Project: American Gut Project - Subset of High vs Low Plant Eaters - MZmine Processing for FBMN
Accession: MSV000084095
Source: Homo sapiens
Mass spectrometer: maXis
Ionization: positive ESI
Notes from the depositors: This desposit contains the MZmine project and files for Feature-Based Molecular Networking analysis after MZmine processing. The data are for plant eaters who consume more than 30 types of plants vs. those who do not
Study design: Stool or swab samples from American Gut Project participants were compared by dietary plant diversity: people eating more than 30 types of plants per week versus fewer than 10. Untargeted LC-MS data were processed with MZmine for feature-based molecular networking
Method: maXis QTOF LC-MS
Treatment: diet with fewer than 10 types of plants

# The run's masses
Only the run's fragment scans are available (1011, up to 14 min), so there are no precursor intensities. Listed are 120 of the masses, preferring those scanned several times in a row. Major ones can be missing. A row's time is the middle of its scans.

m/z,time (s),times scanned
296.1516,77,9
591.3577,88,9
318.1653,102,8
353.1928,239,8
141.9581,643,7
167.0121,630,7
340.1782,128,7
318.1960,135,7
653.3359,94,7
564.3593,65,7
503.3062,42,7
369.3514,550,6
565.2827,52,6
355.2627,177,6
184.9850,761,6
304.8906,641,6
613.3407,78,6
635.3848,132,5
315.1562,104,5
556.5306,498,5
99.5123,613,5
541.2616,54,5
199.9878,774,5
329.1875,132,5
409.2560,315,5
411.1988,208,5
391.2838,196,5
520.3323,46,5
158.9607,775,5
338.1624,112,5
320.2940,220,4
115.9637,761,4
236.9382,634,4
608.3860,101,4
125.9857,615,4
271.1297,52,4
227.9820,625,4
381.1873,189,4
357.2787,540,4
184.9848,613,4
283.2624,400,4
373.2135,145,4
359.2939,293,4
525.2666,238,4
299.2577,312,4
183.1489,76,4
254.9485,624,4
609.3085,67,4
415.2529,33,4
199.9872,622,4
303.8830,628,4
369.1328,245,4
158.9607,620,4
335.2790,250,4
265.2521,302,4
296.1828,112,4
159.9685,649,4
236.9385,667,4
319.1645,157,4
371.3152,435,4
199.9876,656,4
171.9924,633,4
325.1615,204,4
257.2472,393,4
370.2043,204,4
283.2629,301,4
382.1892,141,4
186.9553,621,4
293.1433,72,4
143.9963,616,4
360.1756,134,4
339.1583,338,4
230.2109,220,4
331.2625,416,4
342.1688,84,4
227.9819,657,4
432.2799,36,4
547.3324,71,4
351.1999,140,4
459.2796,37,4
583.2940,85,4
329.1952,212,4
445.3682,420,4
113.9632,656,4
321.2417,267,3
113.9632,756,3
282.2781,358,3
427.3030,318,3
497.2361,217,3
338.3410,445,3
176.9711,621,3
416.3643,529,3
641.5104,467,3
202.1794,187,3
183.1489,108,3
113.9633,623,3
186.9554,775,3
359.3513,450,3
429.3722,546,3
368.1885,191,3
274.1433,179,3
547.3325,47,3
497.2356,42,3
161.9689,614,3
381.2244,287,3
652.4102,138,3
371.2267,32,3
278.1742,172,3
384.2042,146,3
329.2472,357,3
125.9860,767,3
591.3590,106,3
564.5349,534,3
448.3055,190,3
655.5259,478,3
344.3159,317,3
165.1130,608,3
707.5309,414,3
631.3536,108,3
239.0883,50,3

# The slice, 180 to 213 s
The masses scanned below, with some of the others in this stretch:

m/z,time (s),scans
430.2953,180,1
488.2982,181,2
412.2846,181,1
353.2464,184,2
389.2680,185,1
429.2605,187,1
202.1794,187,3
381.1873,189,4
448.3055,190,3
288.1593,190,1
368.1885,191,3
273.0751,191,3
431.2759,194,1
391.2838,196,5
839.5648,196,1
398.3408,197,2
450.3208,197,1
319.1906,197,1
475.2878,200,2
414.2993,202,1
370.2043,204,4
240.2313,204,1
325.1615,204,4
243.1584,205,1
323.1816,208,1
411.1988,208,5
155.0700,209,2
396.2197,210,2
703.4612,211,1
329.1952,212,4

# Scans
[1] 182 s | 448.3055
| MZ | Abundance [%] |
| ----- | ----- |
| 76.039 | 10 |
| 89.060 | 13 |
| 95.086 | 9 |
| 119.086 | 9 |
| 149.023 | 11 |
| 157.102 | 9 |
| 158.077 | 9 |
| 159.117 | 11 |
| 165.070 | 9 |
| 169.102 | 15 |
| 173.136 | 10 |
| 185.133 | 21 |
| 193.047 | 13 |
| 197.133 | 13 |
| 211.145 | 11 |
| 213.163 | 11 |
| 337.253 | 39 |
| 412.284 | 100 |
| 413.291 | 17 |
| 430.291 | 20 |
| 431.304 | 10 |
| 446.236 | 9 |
Ion formula C26H42NO5+; adduct and structure open.

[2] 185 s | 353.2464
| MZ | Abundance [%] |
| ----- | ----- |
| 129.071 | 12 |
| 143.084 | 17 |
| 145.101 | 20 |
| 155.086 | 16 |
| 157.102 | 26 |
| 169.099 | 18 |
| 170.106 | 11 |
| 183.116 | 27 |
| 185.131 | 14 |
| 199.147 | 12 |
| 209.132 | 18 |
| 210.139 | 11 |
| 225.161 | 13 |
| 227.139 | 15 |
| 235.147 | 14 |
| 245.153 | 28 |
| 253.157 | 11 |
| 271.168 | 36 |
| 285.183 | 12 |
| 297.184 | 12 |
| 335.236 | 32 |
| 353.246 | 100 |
Ion formula C24H33O2+; adduct and structure open. Likely class: Steroids and steroid derivatives. Possibly formed in the source.
Peaks: 143.084: C11H11+ | 145.101: C11H13+ | 155.086: C12H11+ | 183.116: C14H15+ | 199.147: C15H19+ | 209.132: C16H17+ | 210.139: C16H18+• | 235.147: C18H19+ | 245.153: C16H21O2+ | 253.157: C18H21O+ | 271.168: C18H23O2+ | 285.183: C19H25O2+ | 297.184: C20H25O2+ | 335.236: C24H31O+ | 353.246: C24H33O2+ precursor

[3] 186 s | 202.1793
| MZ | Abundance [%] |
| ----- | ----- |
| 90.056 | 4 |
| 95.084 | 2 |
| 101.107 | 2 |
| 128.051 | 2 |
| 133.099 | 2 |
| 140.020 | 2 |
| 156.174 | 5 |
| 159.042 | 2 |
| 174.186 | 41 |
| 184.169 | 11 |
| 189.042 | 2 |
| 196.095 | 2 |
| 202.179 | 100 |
Ion formula C11H24NO2+; adduct and structure open. A better scan would help confirm this.

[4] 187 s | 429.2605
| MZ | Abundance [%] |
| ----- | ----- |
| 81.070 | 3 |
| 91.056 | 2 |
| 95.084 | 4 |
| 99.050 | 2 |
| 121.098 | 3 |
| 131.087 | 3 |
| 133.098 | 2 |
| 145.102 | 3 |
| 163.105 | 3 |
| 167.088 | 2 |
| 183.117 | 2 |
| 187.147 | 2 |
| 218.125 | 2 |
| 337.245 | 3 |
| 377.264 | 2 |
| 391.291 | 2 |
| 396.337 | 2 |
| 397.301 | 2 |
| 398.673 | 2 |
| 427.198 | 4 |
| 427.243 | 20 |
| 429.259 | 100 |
Best ion formula, uncertain: C24H38NaO5+.

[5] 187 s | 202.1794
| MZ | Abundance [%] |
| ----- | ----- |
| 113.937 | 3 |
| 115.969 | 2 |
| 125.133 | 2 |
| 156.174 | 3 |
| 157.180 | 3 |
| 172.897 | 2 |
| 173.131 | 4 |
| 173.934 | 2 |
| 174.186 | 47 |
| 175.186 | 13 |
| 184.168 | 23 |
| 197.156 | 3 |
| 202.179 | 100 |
Ion formula C11H24NO2+; adduct and structure open. A better scan would help confirm this.

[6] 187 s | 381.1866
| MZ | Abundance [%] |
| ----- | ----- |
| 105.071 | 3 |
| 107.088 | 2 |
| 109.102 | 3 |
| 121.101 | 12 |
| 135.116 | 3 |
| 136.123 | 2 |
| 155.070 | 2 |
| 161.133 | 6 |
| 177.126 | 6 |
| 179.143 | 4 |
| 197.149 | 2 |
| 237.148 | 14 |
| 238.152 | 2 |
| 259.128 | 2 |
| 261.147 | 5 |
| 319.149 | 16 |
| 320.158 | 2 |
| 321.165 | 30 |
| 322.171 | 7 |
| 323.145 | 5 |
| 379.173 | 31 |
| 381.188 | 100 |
Likely formula C18H30O7 ([M+Na]+, ion C18H30NaO7+).
Chance of each structure for C18H30O7 [M+Na]+: 2-[6-(2,4-diacetyloxybutyl)-3-methyloxan-2-yl]ethyl acetate, CC(=O)OCCC(CC1CCC(C)C(CCOC(C)=O)O1)OC(C)=O 0.16 | not listed 0.84
Peaks: 121.101: C9H13+ | 135.116: C10H15+ | 155.070: C8H11O3+ | 161.133: C12H17+ | 177.126: C12H17O+ | 179.143: C12H19O+ | 197.149: C10H22NaO2+ | 237.148: C14H21O3+ | 261.147: C16H21O3+ | 319.149: C16H24NaO5+ | 321.165: C16H26NaO5+ | 323.145: C15H24NaO6+ | 381.188: C18H30NaO7+ precursor

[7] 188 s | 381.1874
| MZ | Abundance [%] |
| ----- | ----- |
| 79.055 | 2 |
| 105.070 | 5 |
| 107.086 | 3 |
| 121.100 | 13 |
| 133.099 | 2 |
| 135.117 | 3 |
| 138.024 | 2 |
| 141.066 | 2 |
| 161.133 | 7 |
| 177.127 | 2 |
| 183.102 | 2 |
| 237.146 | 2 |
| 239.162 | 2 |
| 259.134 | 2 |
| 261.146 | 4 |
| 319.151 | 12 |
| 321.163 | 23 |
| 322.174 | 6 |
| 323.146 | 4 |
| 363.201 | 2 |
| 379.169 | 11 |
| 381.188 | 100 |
Likely formula C18H30O7 ([M+Na]+, ion C18H30NaO7+).
Chance of each structure for C18H30O7 [M+Na]+: 2-[6-(2,4-diacetyloxybutyl)-3-methyloxan-2-yl]ethyl acetate, CC(=O)OCCC(CC1CCC(C)C(CCOC(C)=O)O1)OC(C)=O 0.15 | not listed 0.85
Peaks: 105.070: C8H9+ | 107.086: C8H11+ | 121.100: C9H13+ | 135.117: C10H15+ | 177.127: C12H17O+ | 237.146: C12H22NaO3+ | 239.162: C14H23O3+ | 261.146: C14H22NaO3+ | 319.151: C16H24NaO5+ | 323.146: C15H24NaO6+ | 381.188: C18H30NaO7+ precursor

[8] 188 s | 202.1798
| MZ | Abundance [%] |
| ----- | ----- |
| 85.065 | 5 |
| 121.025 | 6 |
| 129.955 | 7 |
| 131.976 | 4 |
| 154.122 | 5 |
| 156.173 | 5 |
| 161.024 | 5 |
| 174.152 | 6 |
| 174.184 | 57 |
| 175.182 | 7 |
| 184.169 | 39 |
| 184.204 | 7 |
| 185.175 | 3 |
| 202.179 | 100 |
Ion formula C11H24NO2+; adduct and structure open. A better scan would help confirm this.

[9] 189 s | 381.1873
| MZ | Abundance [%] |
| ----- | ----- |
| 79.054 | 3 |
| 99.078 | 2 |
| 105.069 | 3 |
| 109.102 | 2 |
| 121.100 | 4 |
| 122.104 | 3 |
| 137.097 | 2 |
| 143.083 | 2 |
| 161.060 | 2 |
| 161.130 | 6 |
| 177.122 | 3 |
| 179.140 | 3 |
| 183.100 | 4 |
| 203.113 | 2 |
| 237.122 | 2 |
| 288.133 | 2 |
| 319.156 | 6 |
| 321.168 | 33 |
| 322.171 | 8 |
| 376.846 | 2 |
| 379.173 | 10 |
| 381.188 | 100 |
Best ion formula, uncertain: C18H30NaO7+.
Peaks: 79.054: C6H7+ | 105.069: C8H9+ | 109.102: C8H13+ | 121.100: C9H13+ | 179.140: C10H20NaO+ | 183.100: C10H15O3+ | 321.168: C18H25O5+ | 381.188: C18H30NaO7+ precursor

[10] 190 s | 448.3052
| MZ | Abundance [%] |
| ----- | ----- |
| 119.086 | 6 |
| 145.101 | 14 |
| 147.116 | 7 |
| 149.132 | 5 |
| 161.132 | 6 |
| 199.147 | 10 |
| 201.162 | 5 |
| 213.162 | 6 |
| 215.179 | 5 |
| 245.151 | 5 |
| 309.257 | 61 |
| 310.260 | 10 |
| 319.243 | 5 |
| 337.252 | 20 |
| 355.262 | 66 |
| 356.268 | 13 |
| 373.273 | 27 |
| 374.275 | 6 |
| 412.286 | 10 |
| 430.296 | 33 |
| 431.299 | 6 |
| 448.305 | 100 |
Ion formula C26H42NO5+; adduct and structure open. Likely class: Steroids and steroid derivatives.
Peaks: 145.101: C11H13+ | 147.116: C11H15+ | 149.132: C11H17+ | 161.132: C12H17+ | 199.147: C15H19+ | 213.162: C16H21+ | 215.179: C16H23+ | 309.257: C23H33+ | 337.252: C24H33O+ | 355.262: C24H35O2+ | 373.273: C24H37O3+ | 448.305: C26H42NO5+ precursor

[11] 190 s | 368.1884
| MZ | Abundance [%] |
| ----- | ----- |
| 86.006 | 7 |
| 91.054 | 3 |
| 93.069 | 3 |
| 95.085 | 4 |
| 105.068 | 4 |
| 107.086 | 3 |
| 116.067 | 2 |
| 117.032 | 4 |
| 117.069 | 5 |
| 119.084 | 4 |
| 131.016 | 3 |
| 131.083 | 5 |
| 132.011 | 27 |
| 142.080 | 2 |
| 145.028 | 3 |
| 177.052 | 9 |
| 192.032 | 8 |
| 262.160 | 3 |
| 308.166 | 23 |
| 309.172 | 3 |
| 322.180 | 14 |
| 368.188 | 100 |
Likely formula C19H29NO4S ([M+H]+, ion C19H30NO4S+).
Peaks: 86.006: C3H4NS+ | 91.054: C7H7+ | 93.069: C7H9+ | 95.085: C7H11+ | 117.069: C9H9+ | 131.016: C5H7O2S+ | 132.011: C4H6NO2S+ | 145.028: C9H5O2+ | 192.032: C6H10NO4S+ | 262.160: C16H24NS+ | 308.166: C17H26NO2S+ | 368.188: C19H30NO4S+ precursor

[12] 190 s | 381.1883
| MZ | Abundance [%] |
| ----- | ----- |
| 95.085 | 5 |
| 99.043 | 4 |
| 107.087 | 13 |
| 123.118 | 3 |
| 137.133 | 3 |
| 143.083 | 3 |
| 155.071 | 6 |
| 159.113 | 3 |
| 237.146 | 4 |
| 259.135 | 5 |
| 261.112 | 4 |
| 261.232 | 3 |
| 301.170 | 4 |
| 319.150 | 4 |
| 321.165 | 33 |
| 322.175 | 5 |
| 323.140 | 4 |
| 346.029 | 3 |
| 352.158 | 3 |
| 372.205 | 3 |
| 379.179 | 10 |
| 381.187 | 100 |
Best ion formula, uncertain: C18H30NaO7+.
Peaks: 95.085: C7H11+ | 237.146: C12H22NaO3+ | 261.112: C15H17O4+ | 319.150: C16H24NaO5+ | 321.165: C16H26NaO5+ | 381.187: C18H30NaO7+ precursor

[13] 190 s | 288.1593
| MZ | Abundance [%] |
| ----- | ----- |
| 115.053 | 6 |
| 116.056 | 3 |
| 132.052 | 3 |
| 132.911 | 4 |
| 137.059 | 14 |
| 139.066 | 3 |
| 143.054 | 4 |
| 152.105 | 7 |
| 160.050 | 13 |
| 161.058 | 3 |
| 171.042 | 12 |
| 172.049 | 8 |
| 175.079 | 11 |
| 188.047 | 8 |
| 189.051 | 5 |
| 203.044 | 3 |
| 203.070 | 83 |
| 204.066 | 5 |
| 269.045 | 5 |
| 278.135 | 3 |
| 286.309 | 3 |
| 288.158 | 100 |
Tentative formulas, best first: C17H22NO3+ 0.72. If right, neutral C17H21NO3, [M+H]+. Assuming C17H22NO3+: assigned ions: 203.070 C12H11O3+, 137.059 C8H9O2+, 115.053 C9H7+. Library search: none.

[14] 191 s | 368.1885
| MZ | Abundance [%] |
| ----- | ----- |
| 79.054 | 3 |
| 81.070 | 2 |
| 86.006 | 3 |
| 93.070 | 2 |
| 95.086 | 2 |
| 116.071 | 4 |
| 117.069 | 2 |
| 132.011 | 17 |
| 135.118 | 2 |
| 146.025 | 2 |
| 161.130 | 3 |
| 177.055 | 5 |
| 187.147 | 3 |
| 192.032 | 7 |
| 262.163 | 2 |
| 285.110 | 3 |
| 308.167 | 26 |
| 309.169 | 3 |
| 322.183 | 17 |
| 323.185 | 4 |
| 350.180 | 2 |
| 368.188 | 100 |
Likely formula C19H29NO4S ([M+H]+, ion C19H30NO4S+).
Peaks: 79.054: C6H7+ | 81.070: C6H9+ | 86.006: C3H4NS+ | 93.070: C7H9+ | 95.086: C7H11+ | 116.071: C5H10NO2+ | 117.069: C9H9+ | 132.011: C4H6NO2S+ | 177.055: C10H9O3+ | 187.147: C14H19+ | 192.032: C6H10NO4S+ | 308.167: C17H26NO2S+ | 322.183: C18H28NO2S+ | 368.188: C19H30NO4S+ precursor

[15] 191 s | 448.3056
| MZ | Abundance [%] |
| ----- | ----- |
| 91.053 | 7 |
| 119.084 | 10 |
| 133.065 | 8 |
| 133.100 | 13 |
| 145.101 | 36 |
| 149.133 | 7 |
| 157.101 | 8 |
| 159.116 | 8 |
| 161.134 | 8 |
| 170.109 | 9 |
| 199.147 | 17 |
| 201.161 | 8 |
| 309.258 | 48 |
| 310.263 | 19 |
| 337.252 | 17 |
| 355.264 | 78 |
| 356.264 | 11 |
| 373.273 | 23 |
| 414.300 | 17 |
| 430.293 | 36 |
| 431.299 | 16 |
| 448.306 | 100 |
Ion formula C26H42NO5+; adduct and structure open. A better scan would help confirm this.

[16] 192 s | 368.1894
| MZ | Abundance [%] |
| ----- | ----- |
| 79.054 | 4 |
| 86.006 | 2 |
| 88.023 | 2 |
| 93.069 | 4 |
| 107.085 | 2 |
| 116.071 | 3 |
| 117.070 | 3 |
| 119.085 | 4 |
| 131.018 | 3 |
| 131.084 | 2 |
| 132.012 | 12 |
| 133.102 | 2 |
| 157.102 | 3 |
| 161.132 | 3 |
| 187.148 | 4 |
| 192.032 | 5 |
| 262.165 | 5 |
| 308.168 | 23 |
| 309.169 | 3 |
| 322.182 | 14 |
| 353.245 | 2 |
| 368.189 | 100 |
Likely formula C19H29NO4S ([M+H]+, ion C19H30NO4S+).
Peaks: 79.054: C6H7+ | 86.006: C3H4NS+ | 93.069: C7H9+ | 107.085: C8H11+ | 116.071: C5H10NO2+ | 117.070: C9H9+ | 119.085: C9H11+ | 132.012: C4H6NO2S+ | 161.132: C12H17+ | 187.148: C14H19+ | 192.032: C6H10NO4S+ | 308.168: C17H26NO2S+ | 322.182: C18H28NO2S+ | 368.189: C19H30NO4S+ precursor

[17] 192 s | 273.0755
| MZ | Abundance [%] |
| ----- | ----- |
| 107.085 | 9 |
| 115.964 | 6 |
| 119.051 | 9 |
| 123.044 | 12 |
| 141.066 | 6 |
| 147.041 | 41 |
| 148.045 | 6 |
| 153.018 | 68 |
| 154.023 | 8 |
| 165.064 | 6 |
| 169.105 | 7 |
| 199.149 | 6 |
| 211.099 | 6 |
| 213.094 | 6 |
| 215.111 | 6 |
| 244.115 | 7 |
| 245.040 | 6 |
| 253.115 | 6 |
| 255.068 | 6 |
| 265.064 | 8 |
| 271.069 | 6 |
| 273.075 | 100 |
Ion formula C15H13O5+; adduct and structure open.

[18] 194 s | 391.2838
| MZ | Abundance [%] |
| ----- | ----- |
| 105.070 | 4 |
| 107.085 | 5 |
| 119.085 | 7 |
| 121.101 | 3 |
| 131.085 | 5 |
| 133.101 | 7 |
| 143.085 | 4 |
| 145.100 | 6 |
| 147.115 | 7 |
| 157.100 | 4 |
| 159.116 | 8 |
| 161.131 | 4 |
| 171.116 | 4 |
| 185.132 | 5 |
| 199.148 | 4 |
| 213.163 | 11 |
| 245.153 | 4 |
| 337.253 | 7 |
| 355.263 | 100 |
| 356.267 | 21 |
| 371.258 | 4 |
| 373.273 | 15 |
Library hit: cholic acid; C24H40O5; [M+H-H2O]+; CC(CCC(=O)O)C1CCC2C3C(O)CC4CC(O)CCC4(C)C3CC(O)C12C. The spectrum does not separate it from CC(CCC(=O)O)C1CCC2(O)C3C(O)CC4CC(O)CCC4(C)C3CCC12C. Class: Steroids and steroid derivatives.
Peaks: 105.070: C8H9+ | 107.085: C8H11+ | 119.085: C9H11+ | 121.101: C9H13+ | 131.085: C10H11+ | 133.101: C10H13+ | 145.100: C11H13+ | 147.115: C11H15+ | 157.100: C12H13+ | 159.116: C12H15+ | 161.131: C12H17+ | 171.116: C13H15+ | 185.132: C14H17+ | 199.148: C15H19+ | 213.163: C16H21+ | 245.153: C16H21O2+ | 355.263: C24H35O2+ | 373.273: C24H37O3+

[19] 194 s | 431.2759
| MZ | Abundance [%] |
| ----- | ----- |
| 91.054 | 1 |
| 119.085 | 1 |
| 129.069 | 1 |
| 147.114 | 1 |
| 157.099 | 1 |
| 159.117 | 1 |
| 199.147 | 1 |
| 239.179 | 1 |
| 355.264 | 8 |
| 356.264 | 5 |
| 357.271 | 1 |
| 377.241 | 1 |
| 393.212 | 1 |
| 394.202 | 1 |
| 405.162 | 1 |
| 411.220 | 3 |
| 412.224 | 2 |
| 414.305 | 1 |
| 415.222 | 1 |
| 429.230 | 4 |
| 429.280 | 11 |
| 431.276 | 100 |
Best ion formula, uncertain: C24H40NaO5+.

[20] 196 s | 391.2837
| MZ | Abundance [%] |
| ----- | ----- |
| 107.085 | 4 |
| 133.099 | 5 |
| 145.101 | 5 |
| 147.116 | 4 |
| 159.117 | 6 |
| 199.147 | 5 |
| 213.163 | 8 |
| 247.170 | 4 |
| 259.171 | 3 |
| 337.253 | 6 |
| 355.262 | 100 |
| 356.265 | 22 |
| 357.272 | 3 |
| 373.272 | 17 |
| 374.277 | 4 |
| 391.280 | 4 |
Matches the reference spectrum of cholic acid. Formula C24H40O5, ion [M+H-H2O]+, structure O=C(O)CCC(C)C1CCC2C3C(O)CC4CC(O)CCC4(C)C3CC(O)C12C. The isomer CC(CCC(=O)O)C1CCC2(O)C3C(O)CC4CC(O)CCC4(C)C3CCC12C fits about as well.
Peaks: 107.085: C8H11+ | 145.101: C11H13+ | 147.116: C11H15+ | 159.117: C12H15+ | 199.147: C15H19+ | 213.163: C16H21+ | 355.262: C24H35O2+ | 373.272: C24H37O3+ | 391.280: C24H39O4+ precursor

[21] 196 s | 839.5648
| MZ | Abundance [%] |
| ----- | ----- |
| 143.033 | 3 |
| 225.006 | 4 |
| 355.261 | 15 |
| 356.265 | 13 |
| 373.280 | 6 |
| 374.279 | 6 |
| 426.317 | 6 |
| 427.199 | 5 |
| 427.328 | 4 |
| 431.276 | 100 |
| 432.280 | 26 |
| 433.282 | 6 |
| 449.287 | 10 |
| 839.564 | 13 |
Comes out with scan 18, and the two masses fit one molecule, C24H40O5, as [M+H-H2O]+ there and [2M+Na]+ here. So this ion is probably C48H80NaO10+.

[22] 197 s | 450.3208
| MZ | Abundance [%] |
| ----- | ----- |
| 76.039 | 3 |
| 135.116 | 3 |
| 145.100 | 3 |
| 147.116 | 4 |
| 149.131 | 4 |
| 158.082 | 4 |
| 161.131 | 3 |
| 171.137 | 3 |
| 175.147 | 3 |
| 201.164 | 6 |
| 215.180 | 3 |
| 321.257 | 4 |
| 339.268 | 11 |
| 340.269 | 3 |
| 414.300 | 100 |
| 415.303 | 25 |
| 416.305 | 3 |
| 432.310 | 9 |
C26H43NO5, [M+H]+: Glycoursodeoxycholic acid or an isomer (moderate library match). CC(CCC(=O)NCC(=O)O)C1CCC2C3C(O)CC4CC(O)CCC4(C)C3CCC12C Could also be glycodeoxycholic acid (CC(CCC(=O)NCC(=O)O)C1CCC2C3CCC4CC(O)CCC4(C)C3CC(O)C12C).
Peaks: 135.116: C10H15+ | 147.116: C11H15+ | 161.131: C12H17+ | 175.147: C13H19+ | 201.164: C15H21+ | 321.257: C24H33+ | 339.268: C24H35O+ | 414.300: C26H40NO3+ | 432.310: C26H42NO4+

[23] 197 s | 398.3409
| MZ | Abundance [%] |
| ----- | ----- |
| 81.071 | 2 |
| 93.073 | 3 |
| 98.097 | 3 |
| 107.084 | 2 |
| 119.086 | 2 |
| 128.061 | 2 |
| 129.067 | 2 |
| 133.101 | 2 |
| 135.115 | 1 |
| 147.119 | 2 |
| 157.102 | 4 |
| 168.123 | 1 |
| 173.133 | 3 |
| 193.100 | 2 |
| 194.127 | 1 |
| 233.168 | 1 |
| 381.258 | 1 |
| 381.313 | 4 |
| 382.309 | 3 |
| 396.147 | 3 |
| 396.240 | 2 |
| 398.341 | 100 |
Tentatively Solanidine, CC1CCC2C(C)C3C(CC4C5CC=C6CC(O)CCC6(C)C5CCC43C)N2C1 (C27H43NO, [M+H]+).

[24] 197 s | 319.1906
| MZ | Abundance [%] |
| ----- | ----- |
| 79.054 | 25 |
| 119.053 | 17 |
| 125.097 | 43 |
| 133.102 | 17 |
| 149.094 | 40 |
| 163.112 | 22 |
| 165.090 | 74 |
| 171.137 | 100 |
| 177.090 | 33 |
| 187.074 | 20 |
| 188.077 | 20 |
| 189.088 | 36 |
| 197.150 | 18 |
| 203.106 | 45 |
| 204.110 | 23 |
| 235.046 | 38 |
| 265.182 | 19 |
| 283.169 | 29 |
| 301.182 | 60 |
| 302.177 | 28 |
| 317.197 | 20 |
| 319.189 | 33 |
Best ion formula, uncertain: C19H27O4+.

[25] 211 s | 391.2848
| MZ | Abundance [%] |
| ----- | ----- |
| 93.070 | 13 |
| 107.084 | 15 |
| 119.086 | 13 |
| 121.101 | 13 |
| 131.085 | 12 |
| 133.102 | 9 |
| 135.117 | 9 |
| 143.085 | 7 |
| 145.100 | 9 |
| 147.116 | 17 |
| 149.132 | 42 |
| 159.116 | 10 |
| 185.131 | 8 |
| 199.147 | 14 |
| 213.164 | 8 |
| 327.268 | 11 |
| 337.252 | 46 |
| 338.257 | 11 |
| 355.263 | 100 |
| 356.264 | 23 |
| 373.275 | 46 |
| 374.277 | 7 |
Tentatively 12-Ketolithocholic acid, CC(CCC(=O)O)C1CCC2C3CCC4CC(O)CCC4(C)C3CC(=O)C12C (C24H38O4, [M+H]+). Likely class: Steroids and steroid derivatives.
Chance of each structure for C24H38O4 [M+H]+: 12-Ketolithocholic acid, CC(CCC(=O)O)C1CCC2C3CCC4CC(O)CCC4(C)C3CC(=O)C12C 0.57 | CC(CCC(=O)O)C1CCC2C3CCC4CCCCC4(C)C3C(=O)C(O)C12C 0.07 | 3beta-Hydroxy-11-oxo-5beta-cholan-24-oic Acid, CC(CCC(=O)O)C1CCC2C3CCC4CC(O)CCC4(C)C3C(=O)CC12C 0.04 | 3a,7k-chenodeoxy-cholic-acid, CC(CCC(=O)O)C1CCC2C3C(=O)CC4CC(O)CCC4(C)C3CCC12C 0.04 | 7beta-Hydroxy-12-oxo-5beta-cholan-24-oic Acid, CC(CCC(=O)O)C1CCC2C3C(O)CC4CCCCC4(C)C3CC(=O)C12C 0.04 | not listed 0.24
Peaks: 93.070: C7H9+ | 107.084: C8H11+ | 119.086: C9H11+ | 121.101: C9H13+ | 131.085: C10H11+ | 135.117: C10H15+ | 143.085: C11H11+ | 145.100: C11H13+ | 147.116: C11H15+ | 149.132: C11H17+ | 159.116: C12H15+ | 185.131: C14H17+ | 199.147: C15H19+ | 213.164: C16H21+ | 327.268: C23H35O+ | 337.252: C24H33O+ | 355.263: C24H35O2+

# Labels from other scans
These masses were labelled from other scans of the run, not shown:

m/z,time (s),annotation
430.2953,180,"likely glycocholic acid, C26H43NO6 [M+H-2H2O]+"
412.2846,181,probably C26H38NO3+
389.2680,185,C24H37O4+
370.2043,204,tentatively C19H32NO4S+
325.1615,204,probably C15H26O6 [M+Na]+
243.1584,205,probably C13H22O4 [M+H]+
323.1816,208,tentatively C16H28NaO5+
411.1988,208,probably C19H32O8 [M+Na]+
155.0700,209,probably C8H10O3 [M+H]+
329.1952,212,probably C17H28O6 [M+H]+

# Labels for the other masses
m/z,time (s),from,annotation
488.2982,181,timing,probably [M+Na]+ of the molecule that gives 430.2953 (likely glycocholic acid)
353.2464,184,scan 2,C24H33O2+
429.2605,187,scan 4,tentatively C24H38NaO5+
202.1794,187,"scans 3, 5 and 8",probably C11H24NO2+
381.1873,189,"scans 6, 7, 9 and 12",probably C18H30O7 [M+Na]+
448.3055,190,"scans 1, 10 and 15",probably C26H42NO5+
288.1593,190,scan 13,unassigned
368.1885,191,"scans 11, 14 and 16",probably C19H29NO4S [M+H]+
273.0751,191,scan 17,probably C15H13O5+
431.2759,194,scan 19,tentatively C24H40NaO5+
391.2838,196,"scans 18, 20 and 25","putatively cholic acid or an isomer, C24H40O5 [M+H-H2O]+"
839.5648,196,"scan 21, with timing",probably [2M+Na]+ of the molecule that gives 391.2838 (putatively cholic acid or an isomer)
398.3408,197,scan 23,"tentatively Solanidine, C27H43NO [M+H]+"
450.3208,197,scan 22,"tentatively Glycoursodeoxycholic acid or an isomer, C26H43NO5 [M+H]+"
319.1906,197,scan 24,tentatively C19H27O4+
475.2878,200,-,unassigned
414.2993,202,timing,probably [M+H-2H2O]+ of the molecule that gives 450.3208 (tentatively Glycoursodeoxycholic acid or an isomer)
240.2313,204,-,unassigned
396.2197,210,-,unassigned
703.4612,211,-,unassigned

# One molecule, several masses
- At 180 s, 2 masses probably come from one molecule, likely glycocholic acid (C26H43NO6): 430.2953 [M+H-2H2O]+ and 488.2982 [M+Na]+.
- At 196 s, 2 masses probably come from one molecule, putatively cholic acid or an isomer (C24H40O5): 391.2838 [M+H-H2O]+ and 839.5648 [2M+Na]+.
- At 197 s, 2 masses probably come from one molecule, tentatively Glycoursodeoxycholic acid or an isomer (C26H43NO5): 450.3208 [M+H]+ and 414.2993 [M+H-2H2O]+.